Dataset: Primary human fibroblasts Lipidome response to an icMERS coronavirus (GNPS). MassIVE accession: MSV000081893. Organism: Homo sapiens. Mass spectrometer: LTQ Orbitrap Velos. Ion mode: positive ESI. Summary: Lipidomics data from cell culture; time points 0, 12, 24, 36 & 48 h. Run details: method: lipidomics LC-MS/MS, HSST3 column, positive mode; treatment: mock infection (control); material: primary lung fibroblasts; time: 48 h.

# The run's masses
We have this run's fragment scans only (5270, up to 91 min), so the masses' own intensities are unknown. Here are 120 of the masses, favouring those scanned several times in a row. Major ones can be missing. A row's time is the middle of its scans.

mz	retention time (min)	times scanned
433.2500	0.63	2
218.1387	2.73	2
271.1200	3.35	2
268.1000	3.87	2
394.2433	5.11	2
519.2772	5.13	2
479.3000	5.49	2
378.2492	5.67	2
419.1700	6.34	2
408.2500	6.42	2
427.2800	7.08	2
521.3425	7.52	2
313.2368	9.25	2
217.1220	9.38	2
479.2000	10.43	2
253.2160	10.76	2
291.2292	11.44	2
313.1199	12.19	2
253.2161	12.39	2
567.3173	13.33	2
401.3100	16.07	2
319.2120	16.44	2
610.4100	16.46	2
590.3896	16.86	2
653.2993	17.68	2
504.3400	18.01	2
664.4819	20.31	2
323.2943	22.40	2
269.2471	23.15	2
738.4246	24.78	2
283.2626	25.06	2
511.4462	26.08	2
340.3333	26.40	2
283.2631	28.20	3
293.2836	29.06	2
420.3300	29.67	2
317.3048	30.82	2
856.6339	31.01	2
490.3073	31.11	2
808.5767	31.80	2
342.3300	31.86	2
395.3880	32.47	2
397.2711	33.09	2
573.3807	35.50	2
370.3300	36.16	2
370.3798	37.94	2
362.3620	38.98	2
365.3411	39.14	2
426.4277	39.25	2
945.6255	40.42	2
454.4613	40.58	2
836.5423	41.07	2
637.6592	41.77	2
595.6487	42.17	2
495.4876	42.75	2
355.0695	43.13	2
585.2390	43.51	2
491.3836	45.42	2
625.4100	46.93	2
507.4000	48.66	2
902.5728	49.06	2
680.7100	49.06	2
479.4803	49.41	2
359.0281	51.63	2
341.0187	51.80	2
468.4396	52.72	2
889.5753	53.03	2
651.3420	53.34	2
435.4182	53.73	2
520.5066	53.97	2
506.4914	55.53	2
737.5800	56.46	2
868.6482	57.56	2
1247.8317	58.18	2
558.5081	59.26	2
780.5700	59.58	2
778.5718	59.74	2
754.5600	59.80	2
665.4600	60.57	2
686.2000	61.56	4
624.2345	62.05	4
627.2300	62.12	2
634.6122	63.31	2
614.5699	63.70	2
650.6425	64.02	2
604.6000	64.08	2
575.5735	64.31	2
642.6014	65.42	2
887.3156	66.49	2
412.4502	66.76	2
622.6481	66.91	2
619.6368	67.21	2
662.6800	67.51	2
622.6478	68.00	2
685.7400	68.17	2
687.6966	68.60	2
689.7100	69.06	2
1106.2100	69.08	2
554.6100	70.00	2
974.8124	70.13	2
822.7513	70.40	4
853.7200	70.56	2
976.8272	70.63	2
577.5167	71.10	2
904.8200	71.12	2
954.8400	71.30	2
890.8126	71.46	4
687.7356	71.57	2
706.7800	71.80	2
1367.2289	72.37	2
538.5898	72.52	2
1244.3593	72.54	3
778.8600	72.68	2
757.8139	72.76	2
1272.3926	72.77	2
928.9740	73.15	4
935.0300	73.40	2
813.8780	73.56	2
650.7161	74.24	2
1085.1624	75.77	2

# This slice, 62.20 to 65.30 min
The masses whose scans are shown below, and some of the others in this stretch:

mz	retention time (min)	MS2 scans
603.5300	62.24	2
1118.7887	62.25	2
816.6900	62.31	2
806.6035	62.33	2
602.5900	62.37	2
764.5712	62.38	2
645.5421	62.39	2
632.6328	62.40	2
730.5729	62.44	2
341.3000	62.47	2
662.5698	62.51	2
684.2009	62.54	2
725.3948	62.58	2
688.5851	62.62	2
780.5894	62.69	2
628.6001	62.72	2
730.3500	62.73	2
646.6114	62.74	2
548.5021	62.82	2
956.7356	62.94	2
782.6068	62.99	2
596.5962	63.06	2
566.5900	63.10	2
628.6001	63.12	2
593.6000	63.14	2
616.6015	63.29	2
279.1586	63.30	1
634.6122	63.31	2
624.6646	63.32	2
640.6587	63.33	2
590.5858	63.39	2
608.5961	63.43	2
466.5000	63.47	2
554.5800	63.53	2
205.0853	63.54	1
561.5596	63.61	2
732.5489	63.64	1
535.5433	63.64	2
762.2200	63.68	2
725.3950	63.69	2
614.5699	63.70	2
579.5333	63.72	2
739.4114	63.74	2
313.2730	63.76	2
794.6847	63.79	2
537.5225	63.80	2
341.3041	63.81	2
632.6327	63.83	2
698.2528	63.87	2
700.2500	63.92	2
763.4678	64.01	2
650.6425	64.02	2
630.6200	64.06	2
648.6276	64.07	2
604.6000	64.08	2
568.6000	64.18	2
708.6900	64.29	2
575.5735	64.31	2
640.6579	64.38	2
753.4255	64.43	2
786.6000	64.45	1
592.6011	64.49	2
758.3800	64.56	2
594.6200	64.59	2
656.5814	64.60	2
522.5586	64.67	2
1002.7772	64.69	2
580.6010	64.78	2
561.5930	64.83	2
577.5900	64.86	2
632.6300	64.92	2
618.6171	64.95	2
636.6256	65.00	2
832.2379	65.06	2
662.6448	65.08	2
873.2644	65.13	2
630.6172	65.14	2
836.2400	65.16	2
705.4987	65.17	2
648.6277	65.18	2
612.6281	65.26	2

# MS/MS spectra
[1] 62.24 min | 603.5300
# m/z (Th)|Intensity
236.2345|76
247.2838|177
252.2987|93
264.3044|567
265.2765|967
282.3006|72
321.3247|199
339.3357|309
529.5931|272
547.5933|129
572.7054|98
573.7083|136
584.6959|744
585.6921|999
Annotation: The ion is C39H71O4+. This scan alone may not settle the call. Some main peaks are unassigned, so the spectrum may be mixed.

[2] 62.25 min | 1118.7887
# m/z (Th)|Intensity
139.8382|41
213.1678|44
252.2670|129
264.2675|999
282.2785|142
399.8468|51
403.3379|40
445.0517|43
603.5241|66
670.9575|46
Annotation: Tentatively CCCCCCCCCCCCCC=CC(O)C(COC1OC(CO)C(OC2OC(CO)C(OC3OC(CO)C(O)C(O)C3O)C(O)C2O)C(O)C1O)NC(=O)CCCCCCCCCCCCCCCCCCCCCCC or a related isomer (C60H113NO18, [M+H-H2O]+). Estimated probability 0.52. Class: Sphingolipids.
Structure candidates for C60H113NO18 [M+H-H2O]+, most likely first: CCCCCCCCCCCCCC=CC(O)C(COC1OC(CO)C(OC2OC(CO)C(OC3OC(CO)C(O)C(O)C3O)C(O)C2O)C(O)C1O)NC(=O)CCCCCCCCCCCCCCCCCCCCCCC 12%; CCCCCCCCCCCCCC=CC(O)C(COC1OC(CO)C(O)C(OC2OC(CO)C(O)C(O)C2O)C1OC1OC(CO)C(O)C(O)C1O)NC(=O)CCCCCCCCCCCCCCCCCCCCCCC 7%; CCCCCCCCCCCCCC=CC(O)C(COC1OC(COC2OC(CO)C(OC3OC(CO)C(O)C(O)C3O)C(O)C2O)C(O)C(O)C1O)NC(=O)CCCCCCCCCCCCCCCCCCCCCCC 6%; iGb3Cer d18:1/24:0, CCCCCCCCCCCCCC=CC(O)C(COC1OC(CO)C(OC2OC(CO)C(O)C(OC3OC(CO)C(O)C(O)C3O)C2O)C(O)C1O)NC(=O)CCCCCCCCCCCCCCCCCCCCCCC 6%; not listed 69%
Peaks: 252.2670 C17H34N+; 264.2675 C18H34N+; 282.2785 C18H36NO+

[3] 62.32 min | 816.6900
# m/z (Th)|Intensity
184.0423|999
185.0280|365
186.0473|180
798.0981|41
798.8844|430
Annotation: Tentatively the lipid SM 41:2;O2 (C46H91N2O6P, [M+NH4]+). This scan alone may not settle the call. Estimated probability 0.55.

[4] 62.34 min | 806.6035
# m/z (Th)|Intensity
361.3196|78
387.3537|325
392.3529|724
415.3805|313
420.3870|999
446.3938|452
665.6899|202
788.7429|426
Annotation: Best ion formula, uncertain: C47H85NO7P+. This scan alone may not settle the call. Estimated probability 0.72.
Peaks: 392.3529 C25H46NO2+

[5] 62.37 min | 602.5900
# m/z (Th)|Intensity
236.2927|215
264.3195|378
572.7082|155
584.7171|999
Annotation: The ion is C40H76NO2+. This scan alone may not settle the call. Some main peaks are unassigned, so the spectrum may be mixed.

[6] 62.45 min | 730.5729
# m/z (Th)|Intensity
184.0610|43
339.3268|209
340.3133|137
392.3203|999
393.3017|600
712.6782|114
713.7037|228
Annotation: The ion is C41H81NO7P+. Estimated probability 0.93. Class: Glycerophospholipids. This scan alone may not settle the call.
Peaks: 184.0610 C8H10NO4+; 339.3268 C22H43O2+

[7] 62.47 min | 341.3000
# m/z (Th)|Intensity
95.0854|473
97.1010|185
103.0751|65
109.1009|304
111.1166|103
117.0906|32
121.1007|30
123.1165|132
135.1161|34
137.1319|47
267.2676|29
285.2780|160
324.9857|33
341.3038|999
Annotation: By mass alone: 137.1319 C10H17+, 135.1161 C10H15+, 123.1165 C9H15+, 121.1007 C9H13+, 111.1166 C8H15+, 109.1009 C8H13+, 97.1010 C7H13+, 95.0854 C7H11+.

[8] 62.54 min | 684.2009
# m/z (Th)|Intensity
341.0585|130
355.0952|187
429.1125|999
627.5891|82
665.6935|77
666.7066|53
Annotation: Reads as siloxane background ion. This scan alone may not settle the call. Estimated probability 0.93.

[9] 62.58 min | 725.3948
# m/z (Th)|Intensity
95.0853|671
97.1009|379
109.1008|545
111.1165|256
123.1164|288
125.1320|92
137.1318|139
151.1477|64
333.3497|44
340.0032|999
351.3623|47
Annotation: By mass alone: 151.1477 C11H19+, 137.1318 C10H17+, 125.1320 C9H17+, 123.1164 C9H15+, 111.1165 C8H15+, 109.1008 C8H13+, 97.1009 C7H13+, 95.0853 C7H11+.

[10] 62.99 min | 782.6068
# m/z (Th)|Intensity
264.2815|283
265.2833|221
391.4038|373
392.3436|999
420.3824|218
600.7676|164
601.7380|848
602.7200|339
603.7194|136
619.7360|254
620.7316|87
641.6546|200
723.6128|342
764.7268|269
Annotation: Best ion formula, uncertain: C45H85NO7P+. This scan alone may not settle the call. Some main peaks are unassigned, so the spectrum may be mixed.

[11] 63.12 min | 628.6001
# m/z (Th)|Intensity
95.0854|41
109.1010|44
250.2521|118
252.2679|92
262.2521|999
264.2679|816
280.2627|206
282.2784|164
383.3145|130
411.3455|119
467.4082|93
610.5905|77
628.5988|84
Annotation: [M+H-H2O]+ of Cer 42:3;O2, C42H79NO3 (rule-based lipid annotation).
Peaks: 95.0854 C7H11+; 109.1010 C8H13+; 250.2521 C17H32N+; 252.2679 C17H34N+; 262.2521 C18H32N+; 264.2679 C18H34N+; 280.2627 C18H34NO+; 282.2784 C18H36NO+; 610.5905 C42H76NO+ loss of H2O; 628.5988 precursor

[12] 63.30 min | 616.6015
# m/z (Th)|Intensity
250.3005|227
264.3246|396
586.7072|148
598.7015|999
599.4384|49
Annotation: The ion is C41H78NO2+. This scan alone may not settle the call. Some main peaks are unassigned, so the spectrum may be mixed.

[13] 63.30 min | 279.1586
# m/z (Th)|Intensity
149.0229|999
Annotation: C16H23O4+; most likely C16H22O4 as [M+H]+. No structure assigned. Estimated probability 0.88. Class: Benzene and substituted derivatives. This scan alone may not settle the call.
Peaks: 149.0229 C8H5O3+

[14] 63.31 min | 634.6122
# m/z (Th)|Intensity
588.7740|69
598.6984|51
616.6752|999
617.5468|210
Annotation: The ion is C41H80NO3+. This scan alone may not settle the call. Some main peaks are unassigned, so the spectrum may be mixed.

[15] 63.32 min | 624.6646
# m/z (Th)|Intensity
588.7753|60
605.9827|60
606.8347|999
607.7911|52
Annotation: The ion is C41H86NO2+. This scan alone may not settle the call.

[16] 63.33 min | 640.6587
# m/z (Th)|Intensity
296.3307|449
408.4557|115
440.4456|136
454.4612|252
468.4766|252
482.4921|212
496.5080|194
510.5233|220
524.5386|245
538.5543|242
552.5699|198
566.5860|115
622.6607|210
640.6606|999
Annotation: Tentative formulas, best first: C41H86NO3+, score 0.24.

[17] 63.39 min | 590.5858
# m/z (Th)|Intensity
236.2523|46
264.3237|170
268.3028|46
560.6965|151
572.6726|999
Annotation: Reads as inorganic or metal-containing ion. Estimated probability 0.80.

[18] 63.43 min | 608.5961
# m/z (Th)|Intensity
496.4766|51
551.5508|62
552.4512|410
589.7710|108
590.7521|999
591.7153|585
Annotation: Best ion formula, uncertain: C39H78NO3+. This scan alone may not settle the call.

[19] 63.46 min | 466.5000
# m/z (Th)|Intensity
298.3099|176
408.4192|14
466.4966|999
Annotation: The ion is C31H64NO+. Estimated probability 0.95.
Peaks: 298.3099 C19H40NO+; 408.4192 C27H54NO+ loss of C4H10; 466.4966 precursor

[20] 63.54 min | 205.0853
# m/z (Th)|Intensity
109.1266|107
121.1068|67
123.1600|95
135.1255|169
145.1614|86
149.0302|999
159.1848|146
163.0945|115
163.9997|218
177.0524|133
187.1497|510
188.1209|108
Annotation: The ion is C12H13O3+. This scan alone may not settle the call. Some main peaks are unassigned, so the spectrum may be mixed.

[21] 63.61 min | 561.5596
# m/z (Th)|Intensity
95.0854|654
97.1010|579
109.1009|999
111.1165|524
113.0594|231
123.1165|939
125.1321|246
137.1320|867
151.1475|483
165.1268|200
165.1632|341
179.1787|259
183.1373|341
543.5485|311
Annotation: Best ion formula, uncertain: C38H73O2+. Estimated probability 0.78.
Peaks: 95.0854 C7H11+; 97.1010 C7H13+; 109.1009 C8H13+; 111.1165 C8H15+; 113.0594 C6H9O2+; 123.1165 C9H15+; 125.1321 C9H17+; 137.1320 C10H17+; 151.1475 C11H19+; 165.1268 C11H17O+; 165.1632 C12H21+; 179.1787 C13H23+; 183.1373 C11H19O2+; 543.5485 C38H71O+ loss of H2O

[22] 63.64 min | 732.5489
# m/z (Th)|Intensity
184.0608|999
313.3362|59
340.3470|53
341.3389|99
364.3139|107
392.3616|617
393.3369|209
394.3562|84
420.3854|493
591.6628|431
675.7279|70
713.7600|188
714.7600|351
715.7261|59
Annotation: Tentative formulas, best first: C40H79NO8P+, score 0.40.

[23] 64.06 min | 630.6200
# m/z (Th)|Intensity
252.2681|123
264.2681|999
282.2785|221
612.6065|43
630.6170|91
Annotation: The ion is C42H80NO2+. Estimated probability 1.00. Class: Sphingolipids.
Peaks: 252.2681 C17H34N+; 264.2681 C18H34N+; 282.2785 C18H36NO+; 612.6065 C42H78NO+ loss of H2O; 630.6170 precursor

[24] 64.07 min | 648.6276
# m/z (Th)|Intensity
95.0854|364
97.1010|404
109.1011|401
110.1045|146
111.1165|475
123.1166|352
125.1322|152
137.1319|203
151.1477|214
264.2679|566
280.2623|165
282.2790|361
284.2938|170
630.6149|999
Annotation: ceramide; Cer 18:1;O2/24:1; C42H81NO3; [M+H]+. Double-bond positions are not determined.
Peaks: 95.0854 C7H11+; 97.1010 C7H13+; 109.1011 C8H13+; 111.1165 C8H15+; 123.1166 C9H15+; 125.1322 C9H17+; 137.1319 C10H17+; 151.1477 C11H19+; 264.2679 C18H34N+; 280.2623 C18H34NO+; 282.2790 C18H36NO+; 284.2938 C18H38NO+; 630.6149 C42H80NO2+ loss of H2O

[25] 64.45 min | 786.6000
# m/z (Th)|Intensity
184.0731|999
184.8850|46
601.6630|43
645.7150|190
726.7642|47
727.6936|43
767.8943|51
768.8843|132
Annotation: Level 3: PC 36:2 | C44H84NO8P | [M+H]+. Only the total of carbons and double bonds is known.
Peaks: 184.0731 C5H15NO4P+; 601.6630 C43H85+

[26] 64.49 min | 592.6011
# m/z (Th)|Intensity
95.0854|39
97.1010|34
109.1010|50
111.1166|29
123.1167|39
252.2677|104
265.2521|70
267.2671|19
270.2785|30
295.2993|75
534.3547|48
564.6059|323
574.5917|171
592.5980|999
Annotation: The ion is C39H78NO2+. Estimated probability 0.98.
Peaks: 95.0854 C7H11+; 97.1010 C7H13+; 109.1010 C8H13+; 111.1166 C8H15+; 123.1167 C9H15+; 252.2677 C17H34N+; 265.2521 C18H33O+; 267.2671 C18H35O+; 270.2785 C17H36NO+; 295.2993 C20H39O+; 564.6059 C38H78NO+ loss of CO; 574.5917 C39H76NO+ loss of H2O; 592.5980 precursor

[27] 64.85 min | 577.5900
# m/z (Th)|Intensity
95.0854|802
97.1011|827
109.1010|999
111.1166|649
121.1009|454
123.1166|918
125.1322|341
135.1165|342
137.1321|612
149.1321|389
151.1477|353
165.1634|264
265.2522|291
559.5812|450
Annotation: C39H77O2+; most likely C39H76O2 as [M+H]+. No structure assigned. Estimated probability 0.80.
Peaks: 95.0854 C7H11+; 97.1011 C7H13+; 109.1010 C8H13+; 111.1166 C8H15+; 121.1009 C9H13+; 123.1166 C9H15+; 125.1322 C9H17+; 135.1165 C10H15+; 137.1321 C10H17+; 149.1321 C11H17+; 151.1477 C11H19+; 165.1634 C12H21+; 265.2522 C18H33O+; 559.5812 C39H75O+ loss of H2O

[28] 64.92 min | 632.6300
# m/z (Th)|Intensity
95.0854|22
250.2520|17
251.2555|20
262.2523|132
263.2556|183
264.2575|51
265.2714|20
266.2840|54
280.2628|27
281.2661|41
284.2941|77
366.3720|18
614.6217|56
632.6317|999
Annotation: Losses from the precursor: H2O to 614.6217. By mass alone: 95.0854 C7H11+.

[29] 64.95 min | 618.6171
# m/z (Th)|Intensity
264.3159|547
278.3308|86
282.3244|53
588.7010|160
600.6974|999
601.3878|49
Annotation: The ion is C41H80NO2+. This scan alone may not settle the call. Some main peaks are unassigned, so the spectrum may be mixed.

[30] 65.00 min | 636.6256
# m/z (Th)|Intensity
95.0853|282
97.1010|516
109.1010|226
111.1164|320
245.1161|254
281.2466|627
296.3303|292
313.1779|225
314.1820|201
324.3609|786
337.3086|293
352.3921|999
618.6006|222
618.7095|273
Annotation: Probably Cer 41:1;O2, C41H81NO3, as [M+H]+. Estimated probability 0.81.
Peaks: 95.0853 C7H11+; 97.1010 C7H13+; 109.1010 C8H13+; 111.1164 C8H15+; 281.2466 C18H33O2+; 296.3303 C20H42N+; 324.3609 C22H46N+; 337.3086 C22H41O2+; 352.3921 C24H50N+

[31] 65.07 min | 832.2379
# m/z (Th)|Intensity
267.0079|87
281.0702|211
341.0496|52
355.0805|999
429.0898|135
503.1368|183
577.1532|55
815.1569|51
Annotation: Reads as siloxane background ion. This scan alone may not settle the call. Estimated probability 0.93.

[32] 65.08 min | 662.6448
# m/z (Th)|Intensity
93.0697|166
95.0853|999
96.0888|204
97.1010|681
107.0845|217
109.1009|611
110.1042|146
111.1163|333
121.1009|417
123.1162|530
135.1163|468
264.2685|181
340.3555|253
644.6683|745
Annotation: Lipid Cer 43:2;O2 (C43H83NO3, [M+H]+); chains and positions are not fixed. Estimated probability 0.92.
Peaks: 93.0697 C7H9+; 95.0853 C7H11+; 97.1010 C7H13+; 107.0845 C8H11+; 109.1009 C8H13+; 111.1163 C8H15+; 121.1009 C9H13+; 123.1162 C9H15+; 135.1163 C10H15+; 264.2685 C18H34N+; 340.3555 C22H46NO+

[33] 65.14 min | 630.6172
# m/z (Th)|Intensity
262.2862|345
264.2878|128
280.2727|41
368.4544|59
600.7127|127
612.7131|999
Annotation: The ion is C42H80NO2+. This scan alone may not settle the call. Some main peaks are unassigned, so the spectrum may be mixed.

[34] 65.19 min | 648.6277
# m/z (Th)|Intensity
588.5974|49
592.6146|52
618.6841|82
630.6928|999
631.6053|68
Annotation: The ion is C42H82NO3+. This scan alone may not settle the call.

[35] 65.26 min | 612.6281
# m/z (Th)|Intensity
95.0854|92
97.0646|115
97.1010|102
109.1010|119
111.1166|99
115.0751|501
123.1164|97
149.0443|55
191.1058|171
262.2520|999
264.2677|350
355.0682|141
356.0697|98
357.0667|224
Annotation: By mass alone: 123.1164 C9H15+, 111.1166 C8H15+, 109.1010 C8H13+, 97.1010 C7H13+, 95.0854 C7H11+. Tentative formulas, best first: C39H82NO3+, score 0.31.

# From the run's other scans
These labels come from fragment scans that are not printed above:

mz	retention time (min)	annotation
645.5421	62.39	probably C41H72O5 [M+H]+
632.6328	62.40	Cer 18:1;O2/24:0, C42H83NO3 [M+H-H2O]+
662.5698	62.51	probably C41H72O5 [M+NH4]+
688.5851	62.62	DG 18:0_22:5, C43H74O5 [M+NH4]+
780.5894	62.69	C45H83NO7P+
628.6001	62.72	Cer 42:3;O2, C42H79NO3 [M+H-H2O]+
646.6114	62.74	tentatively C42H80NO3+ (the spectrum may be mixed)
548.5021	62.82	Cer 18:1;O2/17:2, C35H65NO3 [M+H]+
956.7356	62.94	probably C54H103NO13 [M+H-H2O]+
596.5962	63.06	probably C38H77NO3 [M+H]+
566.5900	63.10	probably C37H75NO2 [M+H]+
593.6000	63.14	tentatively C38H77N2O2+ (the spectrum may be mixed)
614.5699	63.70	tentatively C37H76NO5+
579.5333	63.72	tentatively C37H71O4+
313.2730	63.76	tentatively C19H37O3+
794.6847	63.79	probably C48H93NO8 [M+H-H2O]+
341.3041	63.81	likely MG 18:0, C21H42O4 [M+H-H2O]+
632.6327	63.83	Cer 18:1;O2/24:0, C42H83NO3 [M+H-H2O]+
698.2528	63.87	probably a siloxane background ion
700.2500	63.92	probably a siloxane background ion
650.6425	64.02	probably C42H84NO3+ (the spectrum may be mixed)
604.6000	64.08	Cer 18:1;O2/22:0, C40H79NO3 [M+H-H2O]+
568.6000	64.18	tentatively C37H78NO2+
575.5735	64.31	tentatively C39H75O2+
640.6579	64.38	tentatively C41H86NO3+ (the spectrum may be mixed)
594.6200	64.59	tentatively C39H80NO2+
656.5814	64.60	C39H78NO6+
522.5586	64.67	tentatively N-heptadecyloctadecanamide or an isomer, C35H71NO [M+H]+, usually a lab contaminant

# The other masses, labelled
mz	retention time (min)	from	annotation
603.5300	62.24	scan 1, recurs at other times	probably C39H71O4+ (the spectrum may be mixed) (perhaps background, or a peak's tail)
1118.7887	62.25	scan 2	tentatively CCCCCCCCCCCCCC=CC(O)C(COC1OC(CO)C(OC2OC(CO)C(OC3OC(CO)C(O)C(O)C3O)C(O)C2O)C(O)C1O)NC(=O)CCCCCCCCCCCCCCCCCCCCCCC or an isomer, C60H113NO18 [M+H-H2O]+
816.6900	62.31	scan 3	tentatively SM 41:2;O2, C46H91N2O6P [M+NH4]+
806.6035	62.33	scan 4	tentatively C47H85NO7P+
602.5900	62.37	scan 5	probably C40H76NO2+ (the spectrum may be mixed)
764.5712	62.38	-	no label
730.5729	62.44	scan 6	probably C41H81NO7P+
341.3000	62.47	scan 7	no label
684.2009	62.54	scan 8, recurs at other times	probably a siloxane background ion (perhaps background, or a peak's tail)
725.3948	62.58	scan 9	no label
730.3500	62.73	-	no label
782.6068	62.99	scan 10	tentatively C45H85NO7P+ (the spectrum may be mixed)
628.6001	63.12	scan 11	Cer 42:3;O2, C42H79NO3 [M+H-H2O]+
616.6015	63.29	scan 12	probably C41H78NO2+ (the spectrum may be mixed)
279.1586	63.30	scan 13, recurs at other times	probably C16H22O4 [M+H]+ (perhaps background, or a peak's tail)
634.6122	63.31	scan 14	probably C41H80NO3+ (the spectrum may be mixed)
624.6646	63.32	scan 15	probably C41H86NO2+
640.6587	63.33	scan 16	no label
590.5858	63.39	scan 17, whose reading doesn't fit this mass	no label
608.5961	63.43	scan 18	tentatively C39H78NO3+
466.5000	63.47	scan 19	C31H64NO+
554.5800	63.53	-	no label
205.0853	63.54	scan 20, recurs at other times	probably C12H13O3+ (the spectrum may be mixed) (perhaps background, or a peak's tail)
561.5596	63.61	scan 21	tentatively C38H73O2+
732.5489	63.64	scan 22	no label
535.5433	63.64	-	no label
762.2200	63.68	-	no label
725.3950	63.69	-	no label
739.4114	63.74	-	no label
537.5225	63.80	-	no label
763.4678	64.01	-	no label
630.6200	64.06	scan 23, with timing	probably [M+H-H2O]+ of the molecule that gives 648.6276 (Cer 18:1;O2/24:1)
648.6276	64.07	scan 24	Cer 18:1;O2/24:1, C42H81NO3 [M+H]+
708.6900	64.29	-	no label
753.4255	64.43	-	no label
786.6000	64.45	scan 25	PC 36:2, C44H84NO8P [M+H]+
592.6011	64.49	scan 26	C39H78NO2+
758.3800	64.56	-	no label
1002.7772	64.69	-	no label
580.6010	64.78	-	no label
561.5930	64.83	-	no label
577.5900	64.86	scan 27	probably C39H76O2 [M+H]+
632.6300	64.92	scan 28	no label
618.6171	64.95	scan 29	probably C41H80NO2+ (the spectrum may be mixed)
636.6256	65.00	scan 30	likely Cer 41:1;O2, C41H81NO3 [M+H]+
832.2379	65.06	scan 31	probably a siloxane background ion
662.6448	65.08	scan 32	Cer 43:2;O2, C43H83NO3 [M+H]+
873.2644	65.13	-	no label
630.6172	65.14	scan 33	probably C42H80NO2+ (the spectrum may be mixed)
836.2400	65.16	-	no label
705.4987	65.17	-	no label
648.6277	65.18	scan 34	probably C42H82NO3+
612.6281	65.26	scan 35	no label

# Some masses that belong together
- At 64.07 min, 2 masses probably come from one molecule, Cer 18:1;O2/24:1 (C42H81NO3): 648.6276 [M+H]+ and 630.6200 [M+H-H2O]+.